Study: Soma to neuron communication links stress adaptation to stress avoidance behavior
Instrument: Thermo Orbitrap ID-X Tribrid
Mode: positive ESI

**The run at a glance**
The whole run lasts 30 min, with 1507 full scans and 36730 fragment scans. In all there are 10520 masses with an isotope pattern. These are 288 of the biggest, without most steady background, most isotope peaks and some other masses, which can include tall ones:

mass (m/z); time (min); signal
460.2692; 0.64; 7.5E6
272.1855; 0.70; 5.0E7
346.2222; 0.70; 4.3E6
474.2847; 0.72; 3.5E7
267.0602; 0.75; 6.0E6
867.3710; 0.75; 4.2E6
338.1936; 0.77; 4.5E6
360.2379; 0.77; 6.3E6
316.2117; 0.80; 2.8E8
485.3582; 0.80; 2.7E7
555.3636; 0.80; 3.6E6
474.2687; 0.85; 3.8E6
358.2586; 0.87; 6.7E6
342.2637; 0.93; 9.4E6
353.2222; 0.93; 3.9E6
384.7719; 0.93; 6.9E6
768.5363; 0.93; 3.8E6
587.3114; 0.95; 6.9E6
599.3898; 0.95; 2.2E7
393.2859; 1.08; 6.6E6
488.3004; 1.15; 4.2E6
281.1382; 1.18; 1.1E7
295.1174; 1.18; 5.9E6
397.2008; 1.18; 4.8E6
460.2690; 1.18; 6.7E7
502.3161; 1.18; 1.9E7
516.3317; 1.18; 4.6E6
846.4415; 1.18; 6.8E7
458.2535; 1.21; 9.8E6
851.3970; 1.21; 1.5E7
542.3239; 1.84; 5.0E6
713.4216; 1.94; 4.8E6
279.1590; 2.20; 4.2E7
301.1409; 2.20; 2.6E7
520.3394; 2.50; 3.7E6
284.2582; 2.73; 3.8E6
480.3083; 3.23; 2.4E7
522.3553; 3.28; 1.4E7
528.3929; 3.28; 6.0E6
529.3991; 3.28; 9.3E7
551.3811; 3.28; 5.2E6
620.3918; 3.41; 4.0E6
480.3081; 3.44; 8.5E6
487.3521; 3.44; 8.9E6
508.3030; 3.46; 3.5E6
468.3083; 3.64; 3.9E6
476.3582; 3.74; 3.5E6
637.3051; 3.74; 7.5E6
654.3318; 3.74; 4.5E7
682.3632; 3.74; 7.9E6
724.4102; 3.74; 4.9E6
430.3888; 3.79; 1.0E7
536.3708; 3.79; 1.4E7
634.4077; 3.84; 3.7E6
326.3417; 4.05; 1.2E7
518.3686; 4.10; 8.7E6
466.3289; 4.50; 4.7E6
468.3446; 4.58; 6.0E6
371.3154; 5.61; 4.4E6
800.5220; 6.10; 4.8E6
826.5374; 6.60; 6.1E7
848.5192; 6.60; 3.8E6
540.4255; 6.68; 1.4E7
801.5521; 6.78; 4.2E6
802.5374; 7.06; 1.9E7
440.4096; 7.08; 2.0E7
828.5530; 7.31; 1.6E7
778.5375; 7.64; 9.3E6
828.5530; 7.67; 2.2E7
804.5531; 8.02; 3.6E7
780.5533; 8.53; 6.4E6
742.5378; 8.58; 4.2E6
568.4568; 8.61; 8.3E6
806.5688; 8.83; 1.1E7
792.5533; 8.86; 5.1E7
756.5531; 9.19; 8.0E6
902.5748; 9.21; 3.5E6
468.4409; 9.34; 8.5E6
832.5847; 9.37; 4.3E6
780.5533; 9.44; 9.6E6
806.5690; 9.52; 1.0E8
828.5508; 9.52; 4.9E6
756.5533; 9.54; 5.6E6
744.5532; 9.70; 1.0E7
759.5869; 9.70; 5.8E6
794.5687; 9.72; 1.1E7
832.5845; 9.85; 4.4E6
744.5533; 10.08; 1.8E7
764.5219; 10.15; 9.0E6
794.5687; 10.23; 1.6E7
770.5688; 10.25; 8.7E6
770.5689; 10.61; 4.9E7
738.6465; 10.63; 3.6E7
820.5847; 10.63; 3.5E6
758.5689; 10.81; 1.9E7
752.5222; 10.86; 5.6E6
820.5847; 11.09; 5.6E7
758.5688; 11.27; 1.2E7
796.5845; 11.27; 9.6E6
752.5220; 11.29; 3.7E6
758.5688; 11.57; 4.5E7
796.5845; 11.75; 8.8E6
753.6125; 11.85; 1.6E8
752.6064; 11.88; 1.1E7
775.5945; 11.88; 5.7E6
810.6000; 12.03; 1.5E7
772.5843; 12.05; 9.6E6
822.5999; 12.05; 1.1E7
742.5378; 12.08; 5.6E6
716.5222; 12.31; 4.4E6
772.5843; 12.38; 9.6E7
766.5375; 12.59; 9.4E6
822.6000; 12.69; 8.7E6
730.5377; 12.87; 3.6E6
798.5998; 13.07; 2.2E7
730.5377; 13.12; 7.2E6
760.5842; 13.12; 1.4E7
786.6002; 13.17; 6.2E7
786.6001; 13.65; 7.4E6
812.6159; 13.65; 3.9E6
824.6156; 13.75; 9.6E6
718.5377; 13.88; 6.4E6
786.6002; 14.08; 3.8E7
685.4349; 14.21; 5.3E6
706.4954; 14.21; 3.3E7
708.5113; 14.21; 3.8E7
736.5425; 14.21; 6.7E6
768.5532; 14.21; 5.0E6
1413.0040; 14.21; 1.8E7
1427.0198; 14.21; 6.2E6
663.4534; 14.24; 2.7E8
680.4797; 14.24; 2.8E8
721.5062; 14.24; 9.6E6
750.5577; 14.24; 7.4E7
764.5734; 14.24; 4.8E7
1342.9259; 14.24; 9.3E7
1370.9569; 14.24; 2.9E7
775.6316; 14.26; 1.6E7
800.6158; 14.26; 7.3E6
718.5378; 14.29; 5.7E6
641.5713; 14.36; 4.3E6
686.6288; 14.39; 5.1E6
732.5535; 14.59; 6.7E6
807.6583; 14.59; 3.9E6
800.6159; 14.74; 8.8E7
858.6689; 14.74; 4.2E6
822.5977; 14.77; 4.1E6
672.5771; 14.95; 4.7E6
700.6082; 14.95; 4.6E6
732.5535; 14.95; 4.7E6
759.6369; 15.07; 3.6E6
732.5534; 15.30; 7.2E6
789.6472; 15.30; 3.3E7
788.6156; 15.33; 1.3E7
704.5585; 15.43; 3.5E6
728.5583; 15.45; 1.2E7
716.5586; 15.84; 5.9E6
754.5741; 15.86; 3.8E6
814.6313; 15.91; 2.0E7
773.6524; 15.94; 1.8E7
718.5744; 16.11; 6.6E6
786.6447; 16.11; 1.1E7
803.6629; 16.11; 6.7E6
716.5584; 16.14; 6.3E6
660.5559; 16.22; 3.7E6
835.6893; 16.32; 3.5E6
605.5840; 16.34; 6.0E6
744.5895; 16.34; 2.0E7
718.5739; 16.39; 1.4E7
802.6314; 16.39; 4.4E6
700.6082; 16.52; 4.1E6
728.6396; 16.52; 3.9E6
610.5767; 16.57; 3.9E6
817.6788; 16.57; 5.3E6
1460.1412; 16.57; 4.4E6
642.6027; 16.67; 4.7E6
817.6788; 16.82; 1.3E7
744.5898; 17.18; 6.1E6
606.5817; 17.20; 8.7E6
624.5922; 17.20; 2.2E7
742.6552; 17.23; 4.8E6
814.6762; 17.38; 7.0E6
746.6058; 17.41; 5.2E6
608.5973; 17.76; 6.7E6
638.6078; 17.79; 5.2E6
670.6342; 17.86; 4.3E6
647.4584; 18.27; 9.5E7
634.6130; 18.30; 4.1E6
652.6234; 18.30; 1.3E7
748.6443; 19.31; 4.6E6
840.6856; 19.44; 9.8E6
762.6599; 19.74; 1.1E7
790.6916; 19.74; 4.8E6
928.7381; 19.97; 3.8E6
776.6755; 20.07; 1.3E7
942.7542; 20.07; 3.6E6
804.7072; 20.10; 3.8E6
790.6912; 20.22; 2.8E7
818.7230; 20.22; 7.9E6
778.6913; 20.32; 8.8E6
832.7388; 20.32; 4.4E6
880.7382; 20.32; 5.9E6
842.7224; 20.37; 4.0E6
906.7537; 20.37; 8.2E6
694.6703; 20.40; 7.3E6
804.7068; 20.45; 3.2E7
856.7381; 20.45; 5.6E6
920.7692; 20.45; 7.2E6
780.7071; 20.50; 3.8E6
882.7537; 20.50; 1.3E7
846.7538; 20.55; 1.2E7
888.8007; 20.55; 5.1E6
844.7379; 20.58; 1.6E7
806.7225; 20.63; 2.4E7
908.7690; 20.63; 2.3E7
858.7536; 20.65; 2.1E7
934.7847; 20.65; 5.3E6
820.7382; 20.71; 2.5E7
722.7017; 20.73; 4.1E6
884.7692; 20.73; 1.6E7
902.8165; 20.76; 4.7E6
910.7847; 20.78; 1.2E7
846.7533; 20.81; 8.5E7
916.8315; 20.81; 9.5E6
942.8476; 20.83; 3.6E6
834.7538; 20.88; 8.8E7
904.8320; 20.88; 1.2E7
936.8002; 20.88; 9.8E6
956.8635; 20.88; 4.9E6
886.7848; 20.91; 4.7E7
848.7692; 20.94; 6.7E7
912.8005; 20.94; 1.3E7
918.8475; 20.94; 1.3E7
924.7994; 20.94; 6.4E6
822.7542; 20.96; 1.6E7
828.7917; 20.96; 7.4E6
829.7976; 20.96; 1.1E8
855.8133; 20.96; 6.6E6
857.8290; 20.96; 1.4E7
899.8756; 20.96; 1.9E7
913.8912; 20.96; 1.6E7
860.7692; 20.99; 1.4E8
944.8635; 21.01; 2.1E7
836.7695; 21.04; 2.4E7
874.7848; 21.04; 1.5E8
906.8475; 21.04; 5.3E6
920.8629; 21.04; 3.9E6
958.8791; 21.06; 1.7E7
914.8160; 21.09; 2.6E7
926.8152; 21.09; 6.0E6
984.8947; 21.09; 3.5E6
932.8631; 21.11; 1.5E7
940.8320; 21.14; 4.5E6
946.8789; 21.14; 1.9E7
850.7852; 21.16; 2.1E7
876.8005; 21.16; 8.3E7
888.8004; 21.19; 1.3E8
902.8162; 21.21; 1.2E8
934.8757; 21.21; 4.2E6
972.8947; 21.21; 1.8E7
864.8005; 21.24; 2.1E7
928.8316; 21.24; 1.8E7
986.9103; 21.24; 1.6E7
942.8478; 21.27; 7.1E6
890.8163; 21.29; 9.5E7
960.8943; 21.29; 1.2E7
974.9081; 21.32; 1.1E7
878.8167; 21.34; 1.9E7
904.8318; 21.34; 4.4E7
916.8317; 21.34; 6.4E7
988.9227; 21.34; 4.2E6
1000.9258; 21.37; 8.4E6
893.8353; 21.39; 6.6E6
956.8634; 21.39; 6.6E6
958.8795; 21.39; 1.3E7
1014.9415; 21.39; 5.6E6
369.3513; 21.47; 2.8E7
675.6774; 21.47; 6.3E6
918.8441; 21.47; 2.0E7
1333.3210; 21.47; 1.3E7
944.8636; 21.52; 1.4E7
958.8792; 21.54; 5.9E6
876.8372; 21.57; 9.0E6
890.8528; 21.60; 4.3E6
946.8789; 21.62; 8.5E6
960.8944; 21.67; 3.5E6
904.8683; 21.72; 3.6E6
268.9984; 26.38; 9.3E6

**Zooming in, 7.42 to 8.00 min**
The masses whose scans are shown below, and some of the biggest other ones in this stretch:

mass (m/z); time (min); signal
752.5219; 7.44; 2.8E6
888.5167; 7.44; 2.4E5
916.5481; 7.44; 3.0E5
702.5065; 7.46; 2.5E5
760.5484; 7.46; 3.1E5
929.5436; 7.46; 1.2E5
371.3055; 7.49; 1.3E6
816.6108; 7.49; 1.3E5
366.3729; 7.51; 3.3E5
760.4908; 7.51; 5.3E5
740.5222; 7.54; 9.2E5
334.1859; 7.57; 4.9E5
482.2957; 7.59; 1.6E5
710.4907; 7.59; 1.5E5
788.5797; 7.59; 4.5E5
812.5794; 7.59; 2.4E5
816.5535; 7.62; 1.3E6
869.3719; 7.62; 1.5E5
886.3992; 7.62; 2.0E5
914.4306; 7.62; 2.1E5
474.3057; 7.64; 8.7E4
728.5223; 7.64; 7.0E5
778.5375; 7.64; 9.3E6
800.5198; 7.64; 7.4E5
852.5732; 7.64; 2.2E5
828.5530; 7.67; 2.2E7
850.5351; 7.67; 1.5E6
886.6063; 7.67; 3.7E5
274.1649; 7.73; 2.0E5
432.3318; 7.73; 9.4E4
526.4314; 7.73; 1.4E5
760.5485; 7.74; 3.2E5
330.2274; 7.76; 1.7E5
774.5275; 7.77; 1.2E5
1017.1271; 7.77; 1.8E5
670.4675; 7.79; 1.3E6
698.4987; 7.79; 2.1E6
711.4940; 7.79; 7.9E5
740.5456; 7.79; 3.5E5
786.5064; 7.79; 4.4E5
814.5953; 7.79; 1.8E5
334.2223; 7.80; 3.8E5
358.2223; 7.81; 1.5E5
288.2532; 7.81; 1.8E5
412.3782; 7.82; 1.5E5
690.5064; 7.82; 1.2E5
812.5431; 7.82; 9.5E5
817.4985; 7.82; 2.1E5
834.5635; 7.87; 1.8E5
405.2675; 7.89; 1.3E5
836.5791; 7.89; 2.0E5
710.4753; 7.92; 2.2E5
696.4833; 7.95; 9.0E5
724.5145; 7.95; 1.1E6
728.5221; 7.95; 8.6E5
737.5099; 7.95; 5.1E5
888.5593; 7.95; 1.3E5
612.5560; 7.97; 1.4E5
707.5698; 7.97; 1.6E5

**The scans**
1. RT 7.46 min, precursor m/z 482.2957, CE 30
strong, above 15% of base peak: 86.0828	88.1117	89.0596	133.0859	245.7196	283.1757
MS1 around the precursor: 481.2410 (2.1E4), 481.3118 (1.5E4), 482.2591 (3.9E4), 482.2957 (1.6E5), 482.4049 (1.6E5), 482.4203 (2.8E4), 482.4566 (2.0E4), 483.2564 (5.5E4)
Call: Composition C22H44NO10+; not identified further. Estimated probability 0.97.
Annotated peaks: m/z 133.0859 C6H13O3+; m/z 89.0596 C4H9O2+; m/z 88.1117 C5H14N+

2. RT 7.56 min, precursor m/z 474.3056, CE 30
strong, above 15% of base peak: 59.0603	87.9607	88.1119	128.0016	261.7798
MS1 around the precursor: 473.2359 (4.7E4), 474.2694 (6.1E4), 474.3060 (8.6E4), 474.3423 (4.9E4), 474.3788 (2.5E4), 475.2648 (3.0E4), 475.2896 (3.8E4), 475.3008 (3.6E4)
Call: Fragments with one fitting formula: 88.1119 C5H14N+, 59.0603 C2H7N2+. The spectrum may be mixed.

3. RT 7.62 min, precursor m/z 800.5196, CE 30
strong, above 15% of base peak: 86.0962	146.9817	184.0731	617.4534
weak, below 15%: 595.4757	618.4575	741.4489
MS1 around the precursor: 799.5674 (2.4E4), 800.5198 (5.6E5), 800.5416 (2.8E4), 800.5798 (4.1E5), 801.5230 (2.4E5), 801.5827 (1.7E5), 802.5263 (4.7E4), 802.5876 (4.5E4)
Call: Composition C44H76NNaO8P+; not identified further. Estimated probability 0.98.
Annotated peaks: m/z 146.9817 C2H5NaO4P+; m/z 86.0962 C5H12N+

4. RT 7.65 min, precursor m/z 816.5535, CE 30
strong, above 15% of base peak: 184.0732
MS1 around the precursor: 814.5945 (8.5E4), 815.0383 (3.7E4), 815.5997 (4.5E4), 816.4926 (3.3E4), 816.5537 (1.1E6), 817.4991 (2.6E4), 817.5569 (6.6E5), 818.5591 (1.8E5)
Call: Ion formula probably C47H79NO8P+.
Annotated peaks: m/z 184.0732 C5H15NO4P+

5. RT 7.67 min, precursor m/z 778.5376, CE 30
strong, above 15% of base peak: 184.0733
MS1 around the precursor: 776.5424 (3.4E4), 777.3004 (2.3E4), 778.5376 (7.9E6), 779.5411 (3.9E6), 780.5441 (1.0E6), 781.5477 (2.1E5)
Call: Likely formula C44H76NO8P ([M+H]+, ion C44H77NO8P+). Estimated probability 0.97.
Annotated peaks: m/z 184.0733 C5H15NO4P+

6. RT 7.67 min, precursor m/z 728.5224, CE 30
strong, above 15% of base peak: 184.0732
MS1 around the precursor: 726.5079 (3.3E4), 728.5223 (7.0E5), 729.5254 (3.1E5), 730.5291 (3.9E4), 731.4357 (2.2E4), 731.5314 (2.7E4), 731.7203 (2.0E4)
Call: [M+H]+ of PC 32:3, C40H74NO8P. Estimated probability 0.97.
Annotated peaks: m/z 184.0732 C5H15NO4P+

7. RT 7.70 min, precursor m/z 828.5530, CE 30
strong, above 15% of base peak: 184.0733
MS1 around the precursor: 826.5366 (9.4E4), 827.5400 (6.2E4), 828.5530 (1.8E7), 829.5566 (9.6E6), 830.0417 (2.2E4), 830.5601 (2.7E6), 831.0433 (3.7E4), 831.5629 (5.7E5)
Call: Likely formula C48H78NO8P ([M+H]+, ion C48H79NO8P+). Estimated probability 0.99. Class: Glycerophospholipids.
Annotated peaks: m/z 184.0733 C5H15NO4P+

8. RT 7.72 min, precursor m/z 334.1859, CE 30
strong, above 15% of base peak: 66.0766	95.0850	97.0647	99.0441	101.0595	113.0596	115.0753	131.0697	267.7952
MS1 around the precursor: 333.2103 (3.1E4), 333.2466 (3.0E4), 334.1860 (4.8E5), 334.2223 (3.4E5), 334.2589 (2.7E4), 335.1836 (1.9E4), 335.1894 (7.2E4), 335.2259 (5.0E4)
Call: Composition C15H28NO7+; not identified further. Estimated probability 0.97.
Annotated peaks: m/z 131.0697 C6H11O3+; m/z 115.0753 C6H11O2+; m/z 113.0596 C6H9O2+; m/z 101.0595 C5H9O2+; m/z 99.0441 C5H7O2+; m/z 97.0647 C6H9O+; m/z 95.0850 C7H11+

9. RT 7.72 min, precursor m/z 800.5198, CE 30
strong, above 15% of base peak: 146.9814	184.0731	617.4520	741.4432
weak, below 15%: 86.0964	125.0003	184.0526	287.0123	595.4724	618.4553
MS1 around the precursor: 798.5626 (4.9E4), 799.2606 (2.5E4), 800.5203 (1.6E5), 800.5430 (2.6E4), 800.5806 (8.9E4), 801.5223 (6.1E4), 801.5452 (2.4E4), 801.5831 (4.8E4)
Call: Comes out with scan 5, and together they fit one molecule, C44H76NO8P, as [M+H]+ there and [M+Na]+ here. That would make the ion C44H76NNaO8P+.
Annotated peaks: m/z 741.4432 C41H67NaO8P+ (loss of C3H9N); m/z 595.4724 C39H63O4+; m/z 146.9814 C2H5NaO4P+; m/z 86.0964 C5H12N+

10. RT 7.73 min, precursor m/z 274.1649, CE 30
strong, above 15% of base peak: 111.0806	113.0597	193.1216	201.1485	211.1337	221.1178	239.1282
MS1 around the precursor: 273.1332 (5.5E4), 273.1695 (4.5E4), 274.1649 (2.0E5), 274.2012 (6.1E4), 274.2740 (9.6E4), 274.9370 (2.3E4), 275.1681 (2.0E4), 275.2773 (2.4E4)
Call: Likely formula C13H20O5 ([M+NH4]+, ion C13H24NO5+). Estimated probability 0.97.
Annotated peaks: m/z 239.1282 C13H19O4+ (loss of H2O + NH3); m/z 221.1178 C13H17O3+ (loss of 2 H2O + NH3); m/z 201.1485 C11H21O3+ (loss of C2H3NO2); m/z 193.1216 C12H17O2+; m/z 113.0597 C6H9O2+ (loss of C7H15NO3); m/z 111.0806 C7H11O+ (loss of C6H13NO4)

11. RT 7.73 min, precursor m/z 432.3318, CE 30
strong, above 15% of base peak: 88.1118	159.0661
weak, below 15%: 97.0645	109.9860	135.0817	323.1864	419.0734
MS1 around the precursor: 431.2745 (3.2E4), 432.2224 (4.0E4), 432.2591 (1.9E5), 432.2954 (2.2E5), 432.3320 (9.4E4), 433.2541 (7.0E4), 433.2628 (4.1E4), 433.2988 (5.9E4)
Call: Fragments with one fitting formula: 159.0661 C8H7N4+, 97.0645 C6H9O+, 88.1118 C5H14N+. Formula candidates: C23H46NO6+ 0.36. The spectrum may be mixed.

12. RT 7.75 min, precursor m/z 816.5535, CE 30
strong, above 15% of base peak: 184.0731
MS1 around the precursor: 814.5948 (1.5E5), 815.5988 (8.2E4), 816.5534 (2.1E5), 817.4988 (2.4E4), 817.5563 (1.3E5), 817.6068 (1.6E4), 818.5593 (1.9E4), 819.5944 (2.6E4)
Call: Composition C47H79NO8P+; not identified further. Estimated probability 0.92. Class: Glycerophospholipids.
Annotated peaks: m/z 184.0731 C5H15NO4P+

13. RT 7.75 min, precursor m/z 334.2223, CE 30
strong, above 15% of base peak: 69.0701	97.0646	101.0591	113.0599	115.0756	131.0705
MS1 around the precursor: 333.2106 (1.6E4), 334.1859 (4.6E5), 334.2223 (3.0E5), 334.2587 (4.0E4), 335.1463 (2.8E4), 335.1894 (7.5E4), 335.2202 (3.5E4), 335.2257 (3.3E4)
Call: Composition C16H32NO6+; not identified further. Estimated probability 0.95.
Annotated peaks: m/z 131.0705 C6H11O3+; m/z 115.0756 C6H11O2+; m/z 113.0599 C6H9O2+; m/z 101.0591 C5H9O2+; m/z 97.0646 C6H9O+; m/z 69.0701 C5H9+

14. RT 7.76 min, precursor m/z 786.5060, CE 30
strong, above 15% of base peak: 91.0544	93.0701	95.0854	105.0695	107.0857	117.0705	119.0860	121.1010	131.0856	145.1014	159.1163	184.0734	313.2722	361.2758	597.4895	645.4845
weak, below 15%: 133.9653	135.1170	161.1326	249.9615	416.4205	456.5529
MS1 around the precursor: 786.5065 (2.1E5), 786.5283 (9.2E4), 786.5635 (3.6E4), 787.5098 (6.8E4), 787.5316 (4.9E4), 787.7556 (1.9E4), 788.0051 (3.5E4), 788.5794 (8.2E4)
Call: Composition C45H73NO8P+; not identified further. Estimated probability 1.00.
Annotated peaks: m/z 597.4895 C42H63NO+•; m/z 361.2758 C26H35N+•; m/z 313.2722 C19H37O3+; m/z 184.0734 C5H15NO4P+; m/z 161.1326 C12H17+; m/z 159.1163 C12H15+; m/z 145.1014 C11H13+; m/z 135.1170 C10H15+; m/z 131.0856 C10H11+; m/z 121.1010 C9H13+; m/z 119.0860 C9H11+; m/z 117.0705 C9H9+; m/z 107.0857 C8H11+; m/z 105.0695 C8H9+; m/z 95.0854 C7H11+; m/z 93.0701 C7H9+; m/z 91.0544 C7H7+

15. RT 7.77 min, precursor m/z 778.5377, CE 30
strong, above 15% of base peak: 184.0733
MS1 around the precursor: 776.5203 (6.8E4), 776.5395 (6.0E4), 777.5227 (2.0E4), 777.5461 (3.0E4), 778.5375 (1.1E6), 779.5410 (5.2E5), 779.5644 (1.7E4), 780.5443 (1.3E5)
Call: Likely formula C44H76NO8P ([M+H]+, ion C44H77NO8P+). Estimated probability 0.97.
Annotated peaks: m/z 184.0733 C5H15NO4P+

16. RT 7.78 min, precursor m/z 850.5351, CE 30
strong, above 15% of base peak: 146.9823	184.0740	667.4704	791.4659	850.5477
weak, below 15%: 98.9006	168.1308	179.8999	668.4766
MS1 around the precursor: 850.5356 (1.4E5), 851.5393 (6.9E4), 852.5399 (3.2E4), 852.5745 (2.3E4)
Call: Comes out with scan 7, and together they fit one molecule, C48H78NO8P, as [M+H]+ there and [M+Na]+ here. [M+Na]+ of PC 40:9, C48H78NO8P. Another ion of the same compound would help confirm this. Estimated probability 0.92.
Annotated peaks: m/z 184.0740 C5H15NO4P+; m/z 146.9823 C2H5NaO4P+

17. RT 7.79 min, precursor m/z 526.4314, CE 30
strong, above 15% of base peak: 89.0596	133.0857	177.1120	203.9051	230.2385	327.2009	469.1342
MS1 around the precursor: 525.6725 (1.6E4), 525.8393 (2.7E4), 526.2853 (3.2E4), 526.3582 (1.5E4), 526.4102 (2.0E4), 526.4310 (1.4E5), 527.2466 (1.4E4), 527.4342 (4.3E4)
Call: Likely formula C27H56O8 ([M+NH4]+, ion C27H60NO8+). Estimated probability 0.96.
Annotated peaks: m/z 327.2009 C14H31O8+ (loss of C13H29N)
Chance of each structure for C27H56O8 [M+NH4]+: CCCCCCCCCCCCCOCCOCCOCCOCCOCCOCCOCCO 0.19; CCCCCCCCCCCC(C)OCCOCCOCCOCCOCCOCCOCCO (in silico) 0.10; not listed 0.71

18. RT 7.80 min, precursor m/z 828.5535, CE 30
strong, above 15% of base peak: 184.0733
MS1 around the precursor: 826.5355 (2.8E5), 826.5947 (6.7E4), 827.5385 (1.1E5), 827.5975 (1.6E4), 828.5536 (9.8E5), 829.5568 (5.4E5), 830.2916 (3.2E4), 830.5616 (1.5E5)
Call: Comes out with scan 16, and together they fit one molecule, C48H78NO8P, as [M+Na]+ there and [M+H]+ here. phosphatidylcholine; PC 40:9; C48H78NO8P; [M+H]+. Only the total of carbons and double bonds is known.
Annotated peaks: m/z 184.0733 C5H15NO4P+

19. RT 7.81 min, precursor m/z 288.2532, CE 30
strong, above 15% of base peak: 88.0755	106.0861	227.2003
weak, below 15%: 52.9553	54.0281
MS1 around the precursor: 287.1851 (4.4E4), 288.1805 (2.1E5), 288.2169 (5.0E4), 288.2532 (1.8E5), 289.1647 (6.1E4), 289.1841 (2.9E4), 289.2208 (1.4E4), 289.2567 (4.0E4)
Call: Lauryl diethanolamide, CCCCCCCCCCCC(=O)N(CCO)CCO or a close isomer (C16H33NO3, [M+H]+). Estimated probability 0.98.
Annotated peaks: m/z 227.2003 C14H27O2+ (loss of C2H7NO); m/z 106.0861 C4H12NO2+ (loss of C12H22O); m/z 88.0755 C4H10NO+
Chance of each structure for C16H33NO3 [M+H]+: Lauryl diethanolamide, CCCCCCCCCCCC(=O)N(CCO)CCO 0.16; not listed 0.84

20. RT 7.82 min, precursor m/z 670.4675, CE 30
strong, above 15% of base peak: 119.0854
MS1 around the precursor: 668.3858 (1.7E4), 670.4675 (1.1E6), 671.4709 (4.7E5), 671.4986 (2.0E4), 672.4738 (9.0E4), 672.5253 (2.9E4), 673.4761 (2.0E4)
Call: Ion formula probably C40H64NO7+. Estimated probability 0.77.
Annotated peaks: m/z 119.0854 C9H11+

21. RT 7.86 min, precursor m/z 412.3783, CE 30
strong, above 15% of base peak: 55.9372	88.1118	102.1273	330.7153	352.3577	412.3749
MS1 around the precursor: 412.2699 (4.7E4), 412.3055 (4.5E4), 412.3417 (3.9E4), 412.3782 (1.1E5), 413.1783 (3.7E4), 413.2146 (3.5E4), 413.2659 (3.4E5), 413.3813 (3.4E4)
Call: Composition C25H50NO3+; not identified further. Estimated probability 0.90.
Annotated peaks: m/z 412.3749 precursor; m/z 352.3577 C23H46NO+ (loss of C2H4O2); m/z 102.1273 C6H16N+; m/z 88.1118 C5H14N+

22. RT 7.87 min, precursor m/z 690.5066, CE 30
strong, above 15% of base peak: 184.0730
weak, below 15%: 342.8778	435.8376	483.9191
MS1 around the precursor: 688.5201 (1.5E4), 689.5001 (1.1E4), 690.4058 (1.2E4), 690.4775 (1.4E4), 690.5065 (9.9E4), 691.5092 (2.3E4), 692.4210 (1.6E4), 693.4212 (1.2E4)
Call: Fragments are those of a phosphatidylcholine. Mass fits PC 29:1, C37H72NO8P, as [M+H]+. Only the total of carbons and double bonds is known.
Annotated peaks: m/z 184.0730 C5H15NO4P+

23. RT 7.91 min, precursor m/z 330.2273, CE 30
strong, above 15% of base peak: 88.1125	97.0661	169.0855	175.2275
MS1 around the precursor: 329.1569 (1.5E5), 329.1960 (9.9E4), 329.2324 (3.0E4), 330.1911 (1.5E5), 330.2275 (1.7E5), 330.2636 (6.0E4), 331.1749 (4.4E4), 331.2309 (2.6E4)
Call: Composition C17H32NO5+; not identified further. Estimated probability 0.96.
Annotated peaks: m/z 169.0855 C9H13O3+ (loss of C8H19NO2); m/z 88.1125 C5H14N+

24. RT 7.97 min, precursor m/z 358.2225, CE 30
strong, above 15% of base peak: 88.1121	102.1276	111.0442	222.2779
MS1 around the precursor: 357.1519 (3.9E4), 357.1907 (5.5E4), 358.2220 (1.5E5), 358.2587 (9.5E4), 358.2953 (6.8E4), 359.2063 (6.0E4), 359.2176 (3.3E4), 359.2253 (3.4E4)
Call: Ion formula probably C18H32NO6+. Another ion of the same compound would help confirm this. Estimated probability 0.80. The spectrum may be mixed.
Annotated peaks: m/z 111.0442 C6H7O2+; m/z 102.1276 C6H16N+; m/z 88.1121 C5H14N+

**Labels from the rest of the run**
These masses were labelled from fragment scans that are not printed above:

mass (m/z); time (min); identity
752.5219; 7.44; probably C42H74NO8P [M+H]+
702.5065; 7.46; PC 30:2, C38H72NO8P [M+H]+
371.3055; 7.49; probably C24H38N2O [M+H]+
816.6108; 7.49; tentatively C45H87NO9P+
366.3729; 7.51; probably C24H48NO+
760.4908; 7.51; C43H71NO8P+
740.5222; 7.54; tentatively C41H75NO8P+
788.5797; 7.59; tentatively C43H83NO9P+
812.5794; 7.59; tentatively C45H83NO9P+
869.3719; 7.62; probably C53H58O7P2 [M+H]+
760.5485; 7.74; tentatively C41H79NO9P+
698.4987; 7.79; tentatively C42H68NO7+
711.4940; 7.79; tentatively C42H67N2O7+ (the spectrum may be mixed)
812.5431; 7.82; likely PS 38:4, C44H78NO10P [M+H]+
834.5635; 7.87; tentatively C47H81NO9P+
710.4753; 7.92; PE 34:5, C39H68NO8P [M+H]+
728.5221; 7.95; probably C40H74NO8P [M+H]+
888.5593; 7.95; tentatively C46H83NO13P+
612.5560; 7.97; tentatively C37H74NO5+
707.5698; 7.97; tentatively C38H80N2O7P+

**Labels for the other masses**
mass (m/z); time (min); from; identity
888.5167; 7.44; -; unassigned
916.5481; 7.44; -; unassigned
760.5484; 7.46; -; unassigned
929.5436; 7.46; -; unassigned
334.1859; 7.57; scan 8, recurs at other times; C15H28NO7+ (perhaps background, or a peak's tail)
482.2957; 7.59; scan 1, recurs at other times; C22H44NO10+ (perhaps background, or a peak's tail)
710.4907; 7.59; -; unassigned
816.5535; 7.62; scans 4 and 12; tentatively C47H79NO8P+
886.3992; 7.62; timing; probably [M+NH4]+ of the molecule that gives 869.3719 (C53H58O7P2)
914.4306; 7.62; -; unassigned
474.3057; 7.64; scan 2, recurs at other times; unassigned (perhaps background, or a peak's tail)
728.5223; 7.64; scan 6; PC 32:3, C40H74NO8P [M+H]+
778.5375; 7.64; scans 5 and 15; probably C44H76NO8P [M+H]+
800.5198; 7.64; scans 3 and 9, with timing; probably [M+Na]+ of the molecule that gives 778.5375 (C44H76NO8P)
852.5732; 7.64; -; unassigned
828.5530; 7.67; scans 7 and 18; PC 40:9, C48H78NO8P [M+H]+
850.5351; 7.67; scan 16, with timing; probably [M+Na]+ of the molecule that gives 828.5530 (PC 40:9)
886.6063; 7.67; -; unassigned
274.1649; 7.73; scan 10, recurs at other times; probably C13H20O5 [M+NH4]+ (perhaps background, or a peak's tail)
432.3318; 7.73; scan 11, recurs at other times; unassigned (perhaps background, or a peak's tail)
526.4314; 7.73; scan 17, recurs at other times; probably C27H56O8 [M+NH4]+ (perhaps background, or a peak's tail)
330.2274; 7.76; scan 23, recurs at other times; C17H32NO5+ (perhaps background, or a peak's tail)
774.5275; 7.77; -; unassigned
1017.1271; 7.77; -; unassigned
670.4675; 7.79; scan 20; tentatively C40H64NO7+
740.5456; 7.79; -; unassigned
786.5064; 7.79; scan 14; C45H73NO8P+
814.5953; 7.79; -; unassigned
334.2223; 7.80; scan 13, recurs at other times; C16H32NO6+ (perhaps background, or a peak's tail)
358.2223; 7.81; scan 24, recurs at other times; tentatively C18H32NO6+ (the spectrum may be mixed) (perhaps background, or a peak's tail)
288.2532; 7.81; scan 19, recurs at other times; Lauryl diethanolamide or an isomer, C16H33NO3 [M+H]+, usually a lab contaminant (perhaps background, or a peak's tail)
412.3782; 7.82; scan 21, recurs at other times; C25H50NO3+ (perhaps background, or a peak's tail)
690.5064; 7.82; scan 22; PC 29:1, C37H72NO8P [M+H]+
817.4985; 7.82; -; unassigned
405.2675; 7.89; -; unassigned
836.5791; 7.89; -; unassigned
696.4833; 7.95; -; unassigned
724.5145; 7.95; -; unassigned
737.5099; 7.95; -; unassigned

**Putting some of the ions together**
- At 7.62 min, 2 masses probably come from one molecule, C53H58O7P2: 869.3719 [M+H]+ and 886.3992 [M+NH4]+.
- At 7.64 min, 2 masses probably come from one molecule, C44H76NO8P: 778.5375 [M+H]+ and 800.5198 [M+Na]+.
- At 7.67 min, 2 masses probably come from one molecule, PC 40:9 (C48H78NO8P): 828.5530 [M+H]+ and 850.5351 [M+Na]+.